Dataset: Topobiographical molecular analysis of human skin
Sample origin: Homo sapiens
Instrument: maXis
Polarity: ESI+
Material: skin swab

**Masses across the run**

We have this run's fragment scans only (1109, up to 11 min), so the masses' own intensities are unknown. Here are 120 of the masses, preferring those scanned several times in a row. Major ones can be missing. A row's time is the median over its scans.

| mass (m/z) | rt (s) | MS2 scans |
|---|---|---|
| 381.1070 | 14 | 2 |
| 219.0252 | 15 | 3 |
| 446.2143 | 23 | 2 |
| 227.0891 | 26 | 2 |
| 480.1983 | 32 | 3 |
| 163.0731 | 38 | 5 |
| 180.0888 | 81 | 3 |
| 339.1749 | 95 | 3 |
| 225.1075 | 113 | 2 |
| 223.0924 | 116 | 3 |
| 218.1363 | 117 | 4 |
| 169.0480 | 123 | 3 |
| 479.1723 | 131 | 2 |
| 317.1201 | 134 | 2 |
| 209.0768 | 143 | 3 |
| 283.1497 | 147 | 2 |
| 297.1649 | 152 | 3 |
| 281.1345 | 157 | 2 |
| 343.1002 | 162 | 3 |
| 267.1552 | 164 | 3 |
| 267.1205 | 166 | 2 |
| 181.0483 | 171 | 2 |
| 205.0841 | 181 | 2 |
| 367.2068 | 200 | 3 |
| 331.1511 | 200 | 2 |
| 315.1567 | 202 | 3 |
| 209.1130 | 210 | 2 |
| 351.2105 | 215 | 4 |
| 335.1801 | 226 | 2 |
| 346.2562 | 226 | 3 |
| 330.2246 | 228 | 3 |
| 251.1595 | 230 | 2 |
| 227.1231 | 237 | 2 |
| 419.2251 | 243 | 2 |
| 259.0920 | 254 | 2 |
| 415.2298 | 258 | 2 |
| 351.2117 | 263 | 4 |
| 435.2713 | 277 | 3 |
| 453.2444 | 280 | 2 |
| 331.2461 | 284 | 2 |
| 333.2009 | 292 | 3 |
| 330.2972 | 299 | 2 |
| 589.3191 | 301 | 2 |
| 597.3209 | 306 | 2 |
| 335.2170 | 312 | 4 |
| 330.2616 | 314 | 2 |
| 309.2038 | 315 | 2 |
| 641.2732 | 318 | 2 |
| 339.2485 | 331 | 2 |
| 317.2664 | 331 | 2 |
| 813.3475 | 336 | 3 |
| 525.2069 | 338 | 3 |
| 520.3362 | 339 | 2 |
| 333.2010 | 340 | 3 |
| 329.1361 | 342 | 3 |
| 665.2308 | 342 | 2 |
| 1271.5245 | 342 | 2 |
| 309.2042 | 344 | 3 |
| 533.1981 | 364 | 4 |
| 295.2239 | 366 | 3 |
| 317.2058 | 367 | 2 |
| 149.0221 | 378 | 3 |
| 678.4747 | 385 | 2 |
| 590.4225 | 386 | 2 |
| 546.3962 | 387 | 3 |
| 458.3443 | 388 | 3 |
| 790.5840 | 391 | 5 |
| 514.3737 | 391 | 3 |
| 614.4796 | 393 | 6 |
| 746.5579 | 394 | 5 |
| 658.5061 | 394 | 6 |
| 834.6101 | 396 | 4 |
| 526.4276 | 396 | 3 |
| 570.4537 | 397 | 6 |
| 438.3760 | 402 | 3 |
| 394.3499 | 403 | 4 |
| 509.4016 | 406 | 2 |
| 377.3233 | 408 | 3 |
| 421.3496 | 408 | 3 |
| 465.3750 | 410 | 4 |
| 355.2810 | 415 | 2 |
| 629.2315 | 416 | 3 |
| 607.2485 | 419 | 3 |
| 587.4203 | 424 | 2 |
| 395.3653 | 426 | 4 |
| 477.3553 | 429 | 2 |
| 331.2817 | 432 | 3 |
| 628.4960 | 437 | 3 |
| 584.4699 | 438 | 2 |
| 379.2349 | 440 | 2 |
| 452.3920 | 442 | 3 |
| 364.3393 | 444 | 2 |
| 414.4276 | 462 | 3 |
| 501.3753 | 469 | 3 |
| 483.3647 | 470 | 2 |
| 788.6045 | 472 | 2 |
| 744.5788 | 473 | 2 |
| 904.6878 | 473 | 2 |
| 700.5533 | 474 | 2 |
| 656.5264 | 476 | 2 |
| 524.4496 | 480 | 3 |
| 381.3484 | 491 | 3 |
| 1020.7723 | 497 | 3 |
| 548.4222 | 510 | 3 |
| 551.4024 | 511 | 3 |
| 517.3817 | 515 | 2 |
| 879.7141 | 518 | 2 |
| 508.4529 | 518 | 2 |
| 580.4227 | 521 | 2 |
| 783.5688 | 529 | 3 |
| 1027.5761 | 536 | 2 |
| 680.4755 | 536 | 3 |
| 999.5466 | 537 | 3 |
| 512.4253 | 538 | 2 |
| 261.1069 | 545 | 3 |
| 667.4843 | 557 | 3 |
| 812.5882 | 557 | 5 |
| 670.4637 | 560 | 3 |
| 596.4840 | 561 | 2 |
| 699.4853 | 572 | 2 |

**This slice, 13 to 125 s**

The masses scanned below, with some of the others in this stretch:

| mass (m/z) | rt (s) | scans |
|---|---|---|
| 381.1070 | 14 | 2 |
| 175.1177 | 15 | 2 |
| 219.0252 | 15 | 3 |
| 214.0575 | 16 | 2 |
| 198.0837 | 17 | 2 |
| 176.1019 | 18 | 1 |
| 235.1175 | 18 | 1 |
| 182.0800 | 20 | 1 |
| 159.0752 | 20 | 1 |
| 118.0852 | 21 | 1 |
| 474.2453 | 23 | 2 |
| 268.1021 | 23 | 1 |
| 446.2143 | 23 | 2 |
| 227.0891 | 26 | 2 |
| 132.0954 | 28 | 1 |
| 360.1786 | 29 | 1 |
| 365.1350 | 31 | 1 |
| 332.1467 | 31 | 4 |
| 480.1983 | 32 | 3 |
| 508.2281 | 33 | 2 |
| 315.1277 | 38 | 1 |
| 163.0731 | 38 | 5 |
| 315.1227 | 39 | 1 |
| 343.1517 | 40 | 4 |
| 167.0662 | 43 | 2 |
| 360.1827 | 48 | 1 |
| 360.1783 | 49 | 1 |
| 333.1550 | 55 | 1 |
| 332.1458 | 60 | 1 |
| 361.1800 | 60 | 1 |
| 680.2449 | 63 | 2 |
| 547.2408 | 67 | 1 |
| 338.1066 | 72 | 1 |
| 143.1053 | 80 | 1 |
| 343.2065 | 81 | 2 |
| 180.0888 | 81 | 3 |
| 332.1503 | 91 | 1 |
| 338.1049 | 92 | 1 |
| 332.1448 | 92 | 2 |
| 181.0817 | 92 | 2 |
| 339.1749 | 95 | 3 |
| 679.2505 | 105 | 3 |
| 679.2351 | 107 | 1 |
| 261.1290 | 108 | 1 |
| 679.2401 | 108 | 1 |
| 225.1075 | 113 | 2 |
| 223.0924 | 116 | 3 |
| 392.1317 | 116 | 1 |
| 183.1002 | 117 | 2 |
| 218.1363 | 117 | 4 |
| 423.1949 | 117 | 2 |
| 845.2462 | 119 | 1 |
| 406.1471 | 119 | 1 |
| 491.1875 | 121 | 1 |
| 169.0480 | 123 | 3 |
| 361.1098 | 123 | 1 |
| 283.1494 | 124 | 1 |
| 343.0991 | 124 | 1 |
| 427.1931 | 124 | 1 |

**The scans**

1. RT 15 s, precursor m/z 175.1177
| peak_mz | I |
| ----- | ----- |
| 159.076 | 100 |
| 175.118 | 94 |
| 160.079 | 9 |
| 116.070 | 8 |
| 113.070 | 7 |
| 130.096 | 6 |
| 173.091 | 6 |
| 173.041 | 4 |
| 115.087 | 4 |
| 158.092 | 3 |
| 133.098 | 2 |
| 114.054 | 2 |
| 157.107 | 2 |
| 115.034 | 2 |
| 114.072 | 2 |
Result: Ion formula C6H15N4O2+; adduct and structure open. Some main peaks are unassigned, so the spectrum may be mixed.

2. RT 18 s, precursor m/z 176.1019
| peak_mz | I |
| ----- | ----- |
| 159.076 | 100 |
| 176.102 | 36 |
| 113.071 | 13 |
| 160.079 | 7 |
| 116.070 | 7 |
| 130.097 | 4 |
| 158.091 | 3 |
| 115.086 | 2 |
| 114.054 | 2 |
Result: [M+H]+ of C6H13N3O3, probably Citrulline, NC(=O)NCCCC(N)C(=O)O. Likely class: Carboxylic acids and derivatives.
Possible structures for C6H13N3O3 [M+H]+ (probability):
Citrulline, NC(=O)NCCCC(N)C(=O)O (0.90)
something else (0.10)
Peaks:
113.071 = C5H9N2O+ loss of CH5NO2
116.070 = C5H10NO2+ (*CCCC(N)C(=O)O)
159.076 = C6H11N2O3+ loss of NH3
176.102 = precursor

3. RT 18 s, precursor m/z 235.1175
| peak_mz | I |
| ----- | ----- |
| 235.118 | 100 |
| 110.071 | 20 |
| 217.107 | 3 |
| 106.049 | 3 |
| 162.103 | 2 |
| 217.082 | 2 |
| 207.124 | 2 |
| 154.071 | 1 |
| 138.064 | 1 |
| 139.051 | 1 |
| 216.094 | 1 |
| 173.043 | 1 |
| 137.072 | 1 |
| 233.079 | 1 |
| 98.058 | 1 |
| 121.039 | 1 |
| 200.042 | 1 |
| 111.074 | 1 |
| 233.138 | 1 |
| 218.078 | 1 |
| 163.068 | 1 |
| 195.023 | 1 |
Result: [M+H]+ of C11H14N4O2; best candidate, uncertain: Cyclo(his-pro), O=C1C(Cc2cnc[nH]2)N=C(O)C2CCCN12. Likely class: Carboxylic acids and derivatives.
Possible structures for C11H14N4O2 [M+H]+ (probability):
Cyclo(his-pro), O=C1C(Cc2cnc[nH]2)N=C(O)C2CCCN12 (0.58)
something else (0.42)
Peaks:
110.071 = C5H8N3+ loss of C6H7NO2
121.039 = C6H5N2O+ loss of C5H10N2O
137.072 = C7H9N2O+ loss of C4H6N2O
138.064 = C6H8N3O+ loss of C5H7NO
139.051 = C6H7N2O2+ loss of C5H8N2
173.043 = C8H5N4O+
207.124 = C10H15N4O+ loss of CO
217.107 = C11H13N4O+ loss of H2O
235.118 = precursor

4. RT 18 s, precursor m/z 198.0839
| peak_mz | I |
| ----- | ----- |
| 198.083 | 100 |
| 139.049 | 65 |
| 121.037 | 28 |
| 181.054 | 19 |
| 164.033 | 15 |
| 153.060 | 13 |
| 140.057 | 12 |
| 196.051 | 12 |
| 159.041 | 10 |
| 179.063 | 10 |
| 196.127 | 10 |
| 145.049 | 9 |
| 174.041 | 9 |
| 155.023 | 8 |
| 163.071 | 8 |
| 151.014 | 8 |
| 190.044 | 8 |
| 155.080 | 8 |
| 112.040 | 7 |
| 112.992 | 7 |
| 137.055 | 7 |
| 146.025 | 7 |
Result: Elutes with scan 2, and together they fit one molecule, C6H13N3O3, as [M+H]+ there and [M+Na]+ here. The ion is then C6H13N3NaO3+.

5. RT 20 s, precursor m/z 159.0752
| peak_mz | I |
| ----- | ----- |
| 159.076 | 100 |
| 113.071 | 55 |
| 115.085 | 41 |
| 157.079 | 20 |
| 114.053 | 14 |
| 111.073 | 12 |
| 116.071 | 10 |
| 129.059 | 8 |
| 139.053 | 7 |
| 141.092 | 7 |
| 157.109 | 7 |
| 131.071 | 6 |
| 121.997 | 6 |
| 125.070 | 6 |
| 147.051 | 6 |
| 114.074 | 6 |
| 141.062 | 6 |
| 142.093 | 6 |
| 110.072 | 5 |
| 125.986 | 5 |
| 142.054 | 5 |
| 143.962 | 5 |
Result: Comes out with scan 2, and together they fit one molecule, C6H13N3O3, as [M+H]+ there and [M+H-NH3]+ here. The ion is then C6H11N2O3+.
Peaks:
113.071 = C5H9N2O+ loss of CH2O2
114.053 = C5H8NO2+ loss of CH3NO
115.085 = C5H11N2O+ loss of CO2
116.071 = C5H10NO2+ loss of HNCO
159.076 = precursor

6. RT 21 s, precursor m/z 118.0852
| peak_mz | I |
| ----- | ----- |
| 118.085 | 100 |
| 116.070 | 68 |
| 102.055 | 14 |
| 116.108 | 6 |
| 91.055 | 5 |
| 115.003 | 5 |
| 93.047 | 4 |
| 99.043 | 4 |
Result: Ion formula C5H12NO2+; adduct and structure open.

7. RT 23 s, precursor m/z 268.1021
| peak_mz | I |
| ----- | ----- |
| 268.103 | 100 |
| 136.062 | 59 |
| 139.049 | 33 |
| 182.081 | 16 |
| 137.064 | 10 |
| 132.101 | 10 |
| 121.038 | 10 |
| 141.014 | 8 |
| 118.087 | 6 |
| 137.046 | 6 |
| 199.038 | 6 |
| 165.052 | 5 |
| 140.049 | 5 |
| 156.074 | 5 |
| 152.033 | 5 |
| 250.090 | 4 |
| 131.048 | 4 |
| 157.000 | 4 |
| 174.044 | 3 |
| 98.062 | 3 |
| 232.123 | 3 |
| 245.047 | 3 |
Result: [M+H]+ of C10H13N5O4; best candidate, uncertain: Adenosine, Nc1ncnc2c1ncn2C1OC(CO)C(O)C1O. This scan alone may not settle the call.
Possible structures for C10H13N5O4 [M+H]+ (probability):
Adenosine, Nc1ncnc2c1ncn2C1OC(CO)C(O)C1O (0.53)
something else (0.47)
Peaks:
121.038 = C6H5N2O+ loss of C4H9N3O3
136.062 = C5H6N5+ loss of C5H8O4
139.049 = C6H7N2O2+ loss of C4H7N3O2
152.033 = C7H6NO3+ loss of C3H8N4O
156.074 = C6H10N3O2+ loss of C4H4N2O2
250.090 = C10H12N5O3+ loss of H2O
268.103 = precursor

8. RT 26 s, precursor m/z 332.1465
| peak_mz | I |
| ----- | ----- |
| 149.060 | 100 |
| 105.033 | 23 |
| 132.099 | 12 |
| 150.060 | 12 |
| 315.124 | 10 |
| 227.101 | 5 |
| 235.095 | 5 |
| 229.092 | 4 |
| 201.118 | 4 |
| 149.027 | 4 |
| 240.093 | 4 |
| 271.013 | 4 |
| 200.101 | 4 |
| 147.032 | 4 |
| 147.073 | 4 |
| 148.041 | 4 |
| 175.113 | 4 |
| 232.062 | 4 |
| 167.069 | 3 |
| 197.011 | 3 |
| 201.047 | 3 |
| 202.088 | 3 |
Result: Tentative composition C18H22NO5+. This scan alone may not settle the call.
Possible structures for C18H18O5 [M+NH4]+ (probability):
Diethylene glycol dibenzoate, O=C(OCCOCCOC(=O)c1ccccc1)c1ccccc1 (0.10)
something else (0.90)
Peaks:
105.033 = C7H5O+
132.099 = C6H14NO2+
149.060 = C9H9O2+ loss of C9H13NO3
235.095 = C13H15O4+ loss of C5H7NO
315.124 = C18H19O5+ loss of NH3

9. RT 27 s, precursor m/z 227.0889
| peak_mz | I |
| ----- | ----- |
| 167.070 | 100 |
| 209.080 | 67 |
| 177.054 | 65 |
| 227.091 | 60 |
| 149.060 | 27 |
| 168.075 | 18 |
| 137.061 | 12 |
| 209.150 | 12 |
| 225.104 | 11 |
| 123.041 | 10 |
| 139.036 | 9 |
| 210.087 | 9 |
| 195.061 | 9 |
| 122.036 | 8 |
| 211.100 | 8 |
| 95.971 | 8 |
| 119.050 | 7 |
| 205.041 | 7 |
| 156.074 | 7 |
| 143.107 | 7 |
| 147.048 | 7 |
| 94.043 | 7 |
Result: Tentative composition C11H15O5+. This scan alone may not settle the call.
Peaks:
119.050 = C8H7O+ loss of C3H8O4
143.107 = C8H15O2+ loss of C3O3
149.060 = C9H9O2+ loss of C2H6O3
167.070 = C9H11O3+ loss of C2H4O2
177.054 = C10H9O3+
209.080 = C11H13O4+ loss of H2O
227.091 = precursor

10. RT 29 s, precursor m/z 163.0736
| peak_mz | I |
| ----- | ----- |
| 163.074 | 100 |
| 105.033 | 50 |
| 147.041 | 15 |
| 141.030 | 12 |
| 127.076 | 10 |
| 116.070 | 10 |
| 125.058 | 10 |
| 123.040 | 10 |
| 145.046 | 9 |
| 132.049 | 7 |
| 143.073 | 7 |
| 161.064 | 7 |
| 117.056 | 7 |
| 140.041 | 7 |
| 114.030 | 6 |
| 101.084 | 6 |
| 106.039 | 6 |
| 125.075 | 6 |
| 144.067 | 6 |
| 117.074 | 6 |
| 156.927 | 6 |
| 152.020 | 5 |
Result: Tentative composition C10H11O2+. This scan alone may not settle the call.

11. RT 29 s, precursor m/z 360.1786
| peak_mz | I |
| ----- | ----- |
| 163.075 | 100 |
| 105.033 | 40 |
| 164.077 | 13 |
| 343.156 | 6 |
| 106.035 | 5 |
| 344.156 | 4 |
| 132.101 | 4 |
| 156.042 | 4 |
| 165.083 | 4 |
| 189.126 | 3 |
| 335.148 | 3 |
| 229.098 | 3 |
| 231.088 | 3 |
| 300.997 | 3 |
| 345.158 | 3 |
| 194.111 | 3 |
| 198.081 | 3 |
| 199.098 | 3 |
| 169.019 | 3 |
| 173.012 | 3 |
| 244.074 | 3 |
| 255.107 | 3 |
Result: Likely Di(propylene glycol) dibenzoate, CC(COCC(C)OC(=O)c1ccccc1)OC(=O)c1ccccc1 or a close isomer (C20H22O5, [M+NH4]+).
Possible structures for C20H22O5 [M+NH4]+ (probability):
Di(propylene glycol) dibenzoate, CC(COCC(C)OC(=O)c1ccccc1)OC(=O)c1ccccc1 (0.30)
2-(2-benzoyloxypropoxy)propyl benzoate, CC(COC(=O)c1ccccc1)OCC(C)OC(=O)c1ccccc1 (0.14)
2-(1-benzoyloxypropan-2-yloxy)propyl benzoate, CC(COC(=O)c1ccccc1)OC(C)COC(=O)c1ccccc1 (0.06)
3-(3-benzoyloxypropoxy)propyl benzoate, O=C(OCCCOCCCOC(=O)c1ccccc1)c1ccccc1 (0.04)
something else (0.46)
Peaks:
105.033 = C7H5O+
163.075 = C10H11O2+ loss of C10H15NO3
343.156 = C20H23O5+ loss of NH3

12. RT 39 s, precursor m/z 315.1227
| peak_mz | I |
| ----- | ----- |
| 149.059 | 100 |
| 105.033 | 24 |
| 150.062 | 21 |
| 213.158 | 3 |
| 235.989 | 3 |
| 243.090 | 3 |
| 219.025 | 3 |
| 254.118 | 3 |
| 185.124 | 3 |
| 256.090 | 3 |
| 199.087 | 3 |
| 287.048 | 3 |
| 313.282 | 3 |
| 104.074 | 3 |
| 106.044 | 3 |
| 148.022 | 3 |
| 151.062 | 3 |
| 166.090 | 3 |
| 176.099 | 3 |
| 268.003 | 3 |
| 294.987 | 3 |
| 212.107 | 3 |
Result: [M+H]+ of C18H18O5, probably Diethylene glycol dibenzoate, O=C(OCCOCCOC(=O)c1ccccc1)c1ccccc1. This scan alone may not settle the call.
Possible structures for C18H18O5 [M+H]+ (probability):
Diethylene glycol dibenzoate, O=C(OCCOCCOC(=O)c1ccccc1)c1ccccc1 (0.83)
something else (0.17)
Peaks:
105.033 = C7H5O+ benzoyl
149.059 = C9H9O2+ (*CCOC(=O)c1ccccc1)

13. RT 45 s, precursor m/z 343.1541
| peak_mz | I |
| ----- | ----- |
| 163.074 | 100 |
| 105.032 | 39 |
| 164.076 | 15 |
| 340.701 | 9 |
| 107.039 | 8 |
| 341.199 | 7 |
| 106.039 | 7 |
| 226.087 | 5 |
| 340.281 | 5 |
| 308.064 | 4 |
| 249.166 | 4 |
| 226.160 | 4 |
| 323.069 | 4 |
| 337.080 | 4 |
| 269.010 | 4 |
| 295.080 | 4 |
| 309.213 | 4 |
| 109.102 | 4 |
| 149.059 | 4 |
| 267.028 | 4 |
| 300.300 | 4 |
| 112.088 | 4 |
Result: [M+H]+ of C20H22O5; best candidate, uncertain: Di(propylene glycol) dibenzoate, CC(COCC(C)OC(=O)c1ccccc1)OC(=O)c1ccccc1. This scan alone may not settle the call.
Possible structures for C20H22O5 [M+H]+ (probability):
Di(propylene glycol) dibenzoate, CC(COCC(C)OC(=O)c1ccccc1)OC(=O)c1ccccc1 (0.53)
2-(2-benzoyloxypropoxy)propyl benzoate, CC(COC(=O)c1ccccc1)OCC(C)OC(=O)c1ccccc1 (0.18)
3-(3-benzoyloxypropoxy)propyl benzoate, O=C(OCCCOCCCOC(=O)c1ccccc1)c1ccccc1 (0.06)
2-(1-benzoyloxypropan-2-yloxy)propyl benzoate, CC(COC(=O)c1ccccc1)OC(C)COC(=O)c1ccccc1 (0.06)
something else (0.17)
Peaks:
105.032 = C7H5O+
163.074 = C10H11O2+ loss of C10H12O3

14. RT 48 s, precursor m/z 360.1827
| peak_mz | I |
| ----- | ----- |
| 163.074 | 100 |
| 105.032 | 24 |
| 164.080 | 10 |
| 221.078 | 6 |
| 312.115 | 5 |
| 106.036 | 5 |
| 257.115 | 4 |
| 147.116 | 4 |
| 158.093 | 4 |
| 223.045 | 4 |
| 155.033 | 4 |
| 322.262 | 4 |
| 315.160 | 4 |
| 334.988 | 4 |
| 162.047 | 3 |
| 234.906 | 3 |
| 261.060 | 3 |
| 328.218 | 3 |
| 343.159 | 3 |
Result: Likely Di(propylene glycol) dibenzoate, CC(COCC(C)OC(=O)c1ccccc1)OC(=O)c1ccccc1 or a close isomer (C20H22O5, [M+NH4]+).
Possible structures for C20H22O5 [M+NH4]+ (probability):
Di(propylene glycol) dibenzoate, CC(COCC(C)OC(=O)c1ccccc1)OC(=O)c1ccccc1 (0.30)
2-(2-benzoyloxypropoxy)propyl benzoate, CC(COC(=O)c1ccccc1)OCC(C)OC(=O)c1ccccc1 (0.14)
2-(1-benzoyloxypropan-2-yloxy)propyl benzoate, CC(COC(=O)c1ccccc1)OC(C)COC(=O)c1ccccc1 (0.06)
3-(3-benzoyloxypropoxy)propyl benzoate, O=C(OCCCOCCCOC(=O)c1ccccc1)c1ccccc1 (0.04)
something else (0.46)
Peaks:
105.032 = C7H5O+
147.116 = C11H15+
163.074 = C10H11O2+ loss of C10H15NO3
221.078 = C12H13O4+ loss of C8H13NO
257.115 = C16H17O3+ loss of C4H9NO2

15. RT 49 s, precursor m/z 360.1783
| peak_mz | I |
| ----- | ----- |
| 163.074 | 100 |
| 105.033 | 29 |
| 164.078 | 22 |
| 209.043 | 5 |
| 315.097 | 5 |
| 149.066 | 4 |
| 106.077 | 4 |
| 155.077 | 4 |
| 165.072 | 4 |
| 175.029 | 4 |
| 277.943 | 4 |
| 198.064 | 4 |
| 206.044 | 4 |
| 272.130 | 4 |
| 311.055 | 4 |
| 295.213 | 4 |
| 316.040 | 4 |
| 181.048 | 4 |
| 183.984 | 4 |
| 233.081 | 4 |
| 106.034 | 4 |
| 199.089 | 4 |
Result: Likely Di(propylene glycol) dibenzoate, CC(COCC(C)OC(=O)c1ccccc1)OC(=O)c1ccccc1 or a close isomer (C20H22O5, [M+NH4]+). Likely class: Benzene and substituted derivatives.
Possible structures for C20H22O5 [M+NH4]+ (probability):
Di(propylene glycol) dibenzoate, CC(COCC(C)OC(=O)c1ccccc1)OC(=O)c1ccccc1 (0.30)
2-(2-benzoyloxypropoxy)propyl benzoate, CC(COC(=O)c1ccccc1)OCC(C)OC(=O)c1ccccc1 (0.14)
2-(1-benzoyloxypropan-2-yloxy)propyl benzoate, CC(COC(=O)c1ccccc1)OC(C)COC(=O)c1ccccc1 (0.06)
3-(3-benzoyloxypropoxy)propyl benzoate, O=C(OCCCOCCCOC(=O)c1ccccc1)c1ccccc1 (0.04)
something else (0.46)
Peaks:
105.033 = C7H5O+
163.074 = C10H11O2+ loss of C10H15NO3
206.044 = C10H8NO4+ loss of C10H18O
209.043 = C10H9O5+ loss of C10H17N
272.130 = C16H18NO3+ loss of C4H8O2

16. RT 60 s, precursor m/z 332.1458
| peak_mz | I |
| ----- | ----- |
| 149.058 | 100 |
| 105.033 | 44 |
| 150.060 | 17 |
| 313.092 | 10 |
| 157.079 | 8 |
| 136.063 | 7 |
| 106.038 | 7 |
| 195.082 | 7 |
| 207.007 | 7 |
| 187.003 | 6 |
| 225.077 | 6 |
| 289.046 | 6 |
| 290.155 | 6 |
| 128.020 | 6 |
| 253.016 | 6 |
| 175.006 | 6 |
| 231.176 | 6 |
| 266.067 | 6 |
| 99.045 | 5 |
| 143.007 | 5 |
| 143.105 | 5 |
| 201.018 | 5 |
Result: Tentatively Diethylene glycol dibenzoate, O=C(OCCOCCOC(=O)c1ccccc1)c1ccccc1 or a related isomer (C18H18O5, [M+NH4]+).
Possible structures for C18H18O5 [M+NH4]+ (probability):
Diethylene glycol dibenzoate, O=C(OCCOCCOC(=O)c1ccccc1)c1ccccc1 (0.43)
something else (0.57)
Peaks:
99.045 = C5H7O2+
105.033 = C7H5O+
143.105 = C8H15O2+ loss of C10H7NO3
149.058 = C9H9O2+ loss of C9H13NO3
195.082 = C14H11O+ loss of C4H11NO4

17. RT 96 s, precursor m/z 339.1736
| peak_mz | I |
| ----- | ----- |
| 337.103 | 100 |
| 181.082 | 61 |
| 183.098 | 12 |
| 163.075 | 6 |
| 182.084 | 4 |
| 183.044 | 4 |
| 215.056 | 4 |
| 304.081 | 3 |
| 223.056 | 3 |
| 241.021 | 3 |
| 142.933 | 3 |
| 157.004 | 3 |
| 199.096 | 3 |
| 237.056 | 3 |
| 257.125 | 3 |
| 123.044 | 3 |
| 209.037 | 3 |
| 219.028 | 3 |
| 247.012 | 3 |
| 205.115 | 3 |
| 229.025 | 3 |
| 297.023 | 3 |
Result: Tentative composition C16H28NaO6+. Some main peaks are unassigned, so the spectrum may be mixed.

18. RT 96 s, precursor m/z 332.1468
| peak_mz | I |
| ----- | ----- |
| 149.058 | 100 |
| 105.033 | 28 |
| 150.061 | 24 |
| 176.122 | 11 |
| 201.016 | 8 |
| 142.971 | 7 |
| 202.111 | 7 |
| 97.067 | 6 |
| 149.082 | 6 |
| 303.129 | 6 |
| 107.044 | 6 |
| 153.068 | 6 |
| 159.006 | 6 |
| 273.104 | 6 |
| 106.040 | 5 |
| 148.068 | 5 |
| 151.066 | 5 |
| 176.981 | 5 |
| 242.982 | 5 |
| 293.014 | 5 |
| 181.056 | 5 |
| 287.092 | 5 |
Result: Tentatively Diethylene glycol dibenzoate, O=C(OCCOCCOC(=O)c1ccccc1)c1ccccc1 or a related isomer (C18H18O5, [M+NH4]+).
Possible structures for C18H18O5 [M+NH4]+ (probability):
Diethylene glycol dibenzoate, O=C(OCCOCCOC(=O)c1ccccc1)c1ccccc1 (0.43)
something else (0.57)
Peaks:
105.033 = C7H5O+
149.058 = C9H9O2+ loss of C9H13NO3
153.068 = C12H9+ loss of C6H13NO5
287.092 = C16H15O5+ loss of C2H7N

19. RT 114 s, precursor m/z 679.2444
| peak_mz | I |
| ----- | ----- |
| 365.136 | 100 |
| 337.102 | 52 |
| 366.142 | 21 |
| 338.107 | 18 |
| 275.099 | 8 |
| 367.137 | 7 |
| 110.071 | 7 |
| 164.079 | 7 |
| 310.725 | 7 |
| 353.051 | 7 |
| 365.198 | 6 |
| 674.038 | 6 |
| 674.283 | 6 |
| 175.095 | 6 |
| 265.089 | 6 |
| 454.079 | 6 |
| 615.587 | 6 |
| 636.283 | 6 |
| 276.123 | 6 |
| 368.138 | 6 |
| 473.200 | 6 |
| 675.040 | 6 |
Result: Tentative composition C35H35N8O5S+.
Possible structures for C35H34N8O5S [M+H]+ (probability):
[C-]#[N+]C(=Cc1cc2c(s1)-c1ccc(N(C)CCOC(=O)NCc3ccc(COc4nc(N)nc5nc[nH]c45)cc3)cc1C2(C)C)C(=O)OC (0.21)
COC(=O)C(C#N)=Cc1cc2c(s1)-c1ccc(N(C)CCOC(=O)NCc3ccc(COc4nc(N)nc5nc[nH]c45)cc3)cc1C2(C)C (0.11)
something else (0.68)
Peaks:
110.071 = C5H8N3+

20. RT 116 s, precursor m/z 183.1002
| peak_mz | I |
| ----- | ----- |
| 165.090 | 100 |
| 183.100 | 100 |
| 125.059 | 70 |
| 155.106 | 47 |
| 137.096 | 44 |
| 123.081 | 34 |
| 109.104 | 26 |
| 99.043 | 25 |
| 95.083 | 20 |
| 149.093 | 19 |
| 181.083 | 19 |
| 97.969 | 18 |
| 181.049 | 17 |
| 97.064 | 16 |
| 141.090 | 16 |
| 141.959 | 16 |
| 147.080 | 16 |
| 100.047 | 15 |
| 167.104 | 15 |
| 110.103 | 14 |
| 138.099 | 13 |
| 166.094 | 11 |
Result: Tentative composition C10H15O3+.
Peaks:
97.064 = C6H9O+ loss of C4H6O2
99.043 = C5H7O2+ loss of C5H8O
123.081 = C8H11O+ loss of C2H4O2
125.059 = C7H9O2+ loss of C3H6O
137.096 = C9H13O+ loss of CH2O2
141.090 = C8H13O2+ loss of C2H2O
147.080 = C10H11O+ loss of 2 H2O
155.106 = C9H15O2+ loss of CO
165.090 = C10H13O2+ loss of H2O
183.100 = precursor

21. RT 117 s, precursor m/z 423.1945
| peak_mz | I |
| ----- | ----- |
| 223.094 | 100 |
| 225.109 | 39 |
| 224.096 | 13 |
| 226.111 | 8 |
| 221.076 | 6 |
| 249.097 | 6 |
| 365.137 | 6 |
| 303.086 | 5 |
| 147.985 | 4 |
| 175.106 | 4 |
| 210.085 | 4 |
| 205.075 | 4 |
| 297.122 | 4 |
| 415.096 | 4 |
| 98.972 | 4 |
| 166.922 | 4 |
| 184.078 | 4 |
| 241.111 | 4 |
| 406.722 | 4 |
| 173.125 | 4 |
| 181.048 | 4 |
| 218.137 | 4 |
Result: Tentative composition C20H32NaO8+. This scan alone may not settle the call.
Peaks:
221.076 = C10H14NaO4+
249.097 = C10H17O7+ loss of C10H15NaO

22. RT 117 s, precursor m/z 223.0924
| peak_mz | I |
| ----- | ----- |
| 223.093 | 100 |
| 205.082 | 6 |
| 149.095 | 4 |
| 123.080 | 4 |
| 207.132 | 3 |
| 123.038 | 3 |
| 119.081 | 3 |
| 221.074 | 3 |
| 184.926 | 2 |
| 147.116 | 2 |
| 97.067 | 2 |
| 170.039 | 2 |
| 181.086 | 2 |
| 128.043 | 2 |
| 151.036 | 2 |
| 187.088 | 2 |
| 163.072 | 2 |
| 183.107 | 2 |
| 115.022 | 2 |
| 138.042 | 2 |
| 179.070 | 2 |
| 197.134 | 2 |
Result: Tentative composition C10H16NaO4+. This ion alone may not settle the call.

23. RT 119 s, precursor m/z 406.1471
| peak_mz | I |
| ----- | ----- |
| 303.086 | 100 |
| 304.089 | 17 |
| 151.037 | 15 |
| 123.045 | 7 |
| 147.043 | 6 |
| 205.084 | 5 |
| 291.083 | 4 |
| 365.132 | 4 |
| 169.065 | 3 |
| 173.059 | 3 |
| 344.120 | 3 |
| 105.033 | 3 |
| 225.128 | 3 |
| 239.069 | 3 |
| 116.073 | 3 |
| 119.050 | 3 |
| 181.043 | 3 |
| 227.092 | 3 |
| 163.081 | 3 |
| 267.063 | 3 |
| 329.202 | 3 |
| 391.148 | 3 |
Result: Tentative composition C20H24NO8+. This scan alone may not settle the call.
Peaks:
123.045 = C7H7O2+
147.043 = C9H7O2+
151.037 = C8H7O3+
205.084 = C12H13O3+
303.086 = C16H15O6+ loss of C4H9NO2

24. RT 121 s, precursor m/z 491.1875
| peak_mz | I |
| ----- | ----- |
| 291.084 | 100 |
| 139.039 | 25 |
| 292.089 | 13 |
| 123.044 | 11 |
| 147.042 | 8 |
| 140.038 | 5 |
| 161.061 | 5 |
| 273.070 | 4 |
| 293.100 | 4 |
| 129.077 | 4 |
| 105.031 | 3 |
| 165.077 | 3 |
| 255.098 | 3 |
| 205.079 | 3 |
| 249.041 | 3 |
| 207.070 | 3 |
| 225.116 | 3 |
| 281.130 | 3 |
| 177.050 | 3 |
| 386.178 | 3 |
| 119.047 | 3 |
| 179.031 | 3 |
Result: Tentative composition C25H31O10+. Likely class: Flavonoids.
Peaks:
123.044 = C7H7O2+
139.039 = C7H7O3+
147.042 = C9H7O2+
161.061 = C10H9O2+
291.084 = C15H15O6+

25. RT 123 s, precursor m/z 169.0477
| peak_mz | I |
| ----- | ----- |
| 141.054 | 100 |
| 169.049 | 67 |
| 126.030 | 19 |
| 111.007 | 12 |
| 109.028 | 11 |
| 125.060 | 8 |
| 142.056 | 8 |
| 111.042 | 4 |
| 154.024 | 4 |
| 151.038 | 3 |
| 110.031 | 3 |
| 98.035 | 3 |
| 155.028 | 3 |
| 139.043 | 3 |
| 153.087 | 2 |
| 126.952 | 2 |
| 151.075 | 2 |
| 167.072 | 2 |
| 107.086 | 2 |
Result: Ion C8H9O4+, likely [M+H]+ of C8H8O4; structure open.
Peaks:
109.028 = C6H5O2+ loss of C2H4O2
111.007 = C5H3O3+ loss of C3H6O
111.042 = C6H7O2+ loss of C2H2O2
125.060 = C7H9O2+ loss of CO2
141.054 = C7H9O3+ loss of CO
169.049 = precursor

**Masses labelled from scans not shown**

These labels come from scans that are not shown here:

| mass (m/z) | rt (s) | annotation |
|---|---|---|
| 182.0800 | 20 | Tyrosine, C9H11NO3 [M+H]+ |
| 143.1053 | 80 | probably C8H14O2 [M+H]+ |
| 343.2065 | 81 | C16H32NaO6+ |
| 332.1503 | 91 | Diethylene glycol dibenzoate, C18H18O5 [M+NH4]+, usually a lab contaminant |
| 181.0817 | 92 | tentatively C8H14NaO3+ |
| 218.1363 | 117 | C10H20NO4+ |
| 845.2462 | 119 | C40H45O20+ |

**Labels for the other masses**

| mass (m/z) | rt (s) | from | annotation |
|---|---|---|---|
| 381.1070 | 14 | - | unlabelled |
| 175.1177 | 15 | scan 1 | probably C6H15N4O2+ (the spectrum may be mixed) |
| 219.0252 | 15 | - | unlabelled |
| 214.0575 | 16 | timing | probably [M+K]+ of the molecule that gives 176.1019 (likely Citrulline) |
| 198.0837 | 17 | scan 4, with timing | probably [M+Na]+ of the molecule that gives 176.1019 (likely Citrulline) |
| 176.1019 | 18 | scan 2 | likely Citrulline, C6H13N3O3 [M+H]+ |
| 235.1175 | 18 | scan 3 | tentatively Cyclo(his-pro), C11H14N4O2 [M+H]+ |
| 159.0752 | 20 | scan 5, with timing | probably [M+H-NH3]+ of the molecule that gives 176.1019 (likely Citrulline) |
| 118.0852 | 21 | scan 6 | probably C5H12NO2+ |
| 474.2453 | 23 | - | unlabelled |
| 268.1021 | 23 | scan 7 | tentatively Adenosine, C10H13N5O4 [M+H]+ |
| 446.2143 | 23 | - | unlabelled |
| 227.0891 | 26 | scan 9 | tentatively C11H15O5+ |
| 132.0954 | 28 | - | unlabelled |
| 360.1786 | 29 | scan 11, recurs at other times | likely Di(propylene glycol) dibenzoate or an isomer, C20H22O5 [M+NH4]+, usually a lab contaminant (perhaps background, or a peak's tail) |
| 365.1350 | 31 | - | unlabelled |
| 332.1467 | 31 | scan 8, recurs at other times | tentatively C18H22NO5+ (perhaps background, or a peak's tail) |
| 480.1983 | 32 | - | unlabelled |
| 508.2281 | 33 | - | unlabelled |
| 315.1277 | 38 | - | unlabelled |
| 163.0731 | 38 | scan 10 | tentatively C10H11O2+ |
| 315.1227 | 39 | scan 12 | likely Diethylene glycol dibenzoate, C18H18O5 [M+H]+, usually a lab contaminant |
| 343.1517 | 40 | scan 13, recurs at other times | tentatively Di(propylene glycol) dibenzoate, C20H22O5 [M+H]+, usually a lab contaminant (perhaps background, or a peak's tail) |
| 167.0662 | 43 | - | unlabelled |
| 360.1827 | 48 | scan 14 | likely Di(propylene glycol) dibenzoate or an isomer, C20H22O5 [M+NH4]+, usually a lab contaminant |
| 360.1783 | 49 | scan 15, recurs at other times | likely Di(propylene glycol) dibenzoate or an isomer, C20H22O5 [M+NH4]+, usually a lab contaminant (perhaps background, or a peak's tail) |
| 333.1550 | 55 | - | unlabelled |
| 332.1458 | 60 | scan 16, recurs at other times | tentatively Diethylene glycol dibenzoate or an isomer, C18H18O5 [M+NH4]+, usually a lab contaminant (perhaps background, or a peak's tail) |
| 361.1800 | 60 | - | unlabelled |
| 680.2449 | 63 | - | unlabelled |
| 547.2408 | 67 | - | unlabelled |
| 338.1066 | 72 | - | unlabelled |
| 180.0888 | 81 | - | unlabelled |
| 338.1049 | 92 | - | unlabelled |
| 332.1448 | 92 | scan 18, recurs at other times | tentatively Diethylene glycol dibenzoate or an isomer, C18H18O5 [M+NH4]+, usually a lab contaminant (perhaps background, or a peak's tail) |
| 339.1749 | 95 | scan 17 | tentatively C16H28NaO6+ (the spectrum may be mixed) |
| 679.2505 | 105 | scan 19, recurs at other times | tentatively C35H35N8O5S+ (perhaps background, or a peak's tail) |
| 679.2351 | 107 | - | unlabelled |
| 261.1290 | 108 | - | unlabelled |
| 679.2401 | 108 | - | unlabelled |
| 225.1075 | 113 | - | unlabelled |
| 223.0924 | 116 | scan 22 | tentatively C10H16NaO4+ |
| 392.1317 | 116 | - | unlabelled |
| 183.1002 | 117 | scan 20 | tentatively C10H15O3+ |
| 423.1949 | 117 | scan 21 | tentatively C20H32NaO8+ |
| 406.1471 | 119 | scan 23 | tentatively C20H24NO8+ |
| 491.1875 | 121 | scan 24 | tentatively C25H31O10+ |
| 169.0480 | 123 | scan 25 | probably C8H8O4 [M+H]+ |
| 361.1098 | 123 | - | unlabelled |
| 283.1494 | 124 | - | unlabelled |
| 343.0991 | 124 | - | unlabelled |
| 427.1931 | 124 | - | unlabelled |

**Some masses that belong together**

- At 18 s, 4 masses probably come from one molecule, likely Citrulline (C6H13N3O3): 176.1019 [M+H]+, 198.0837 [M+Na]+, 214.0575 [M+K]+ and 159.0752 [M+H-NH3]+.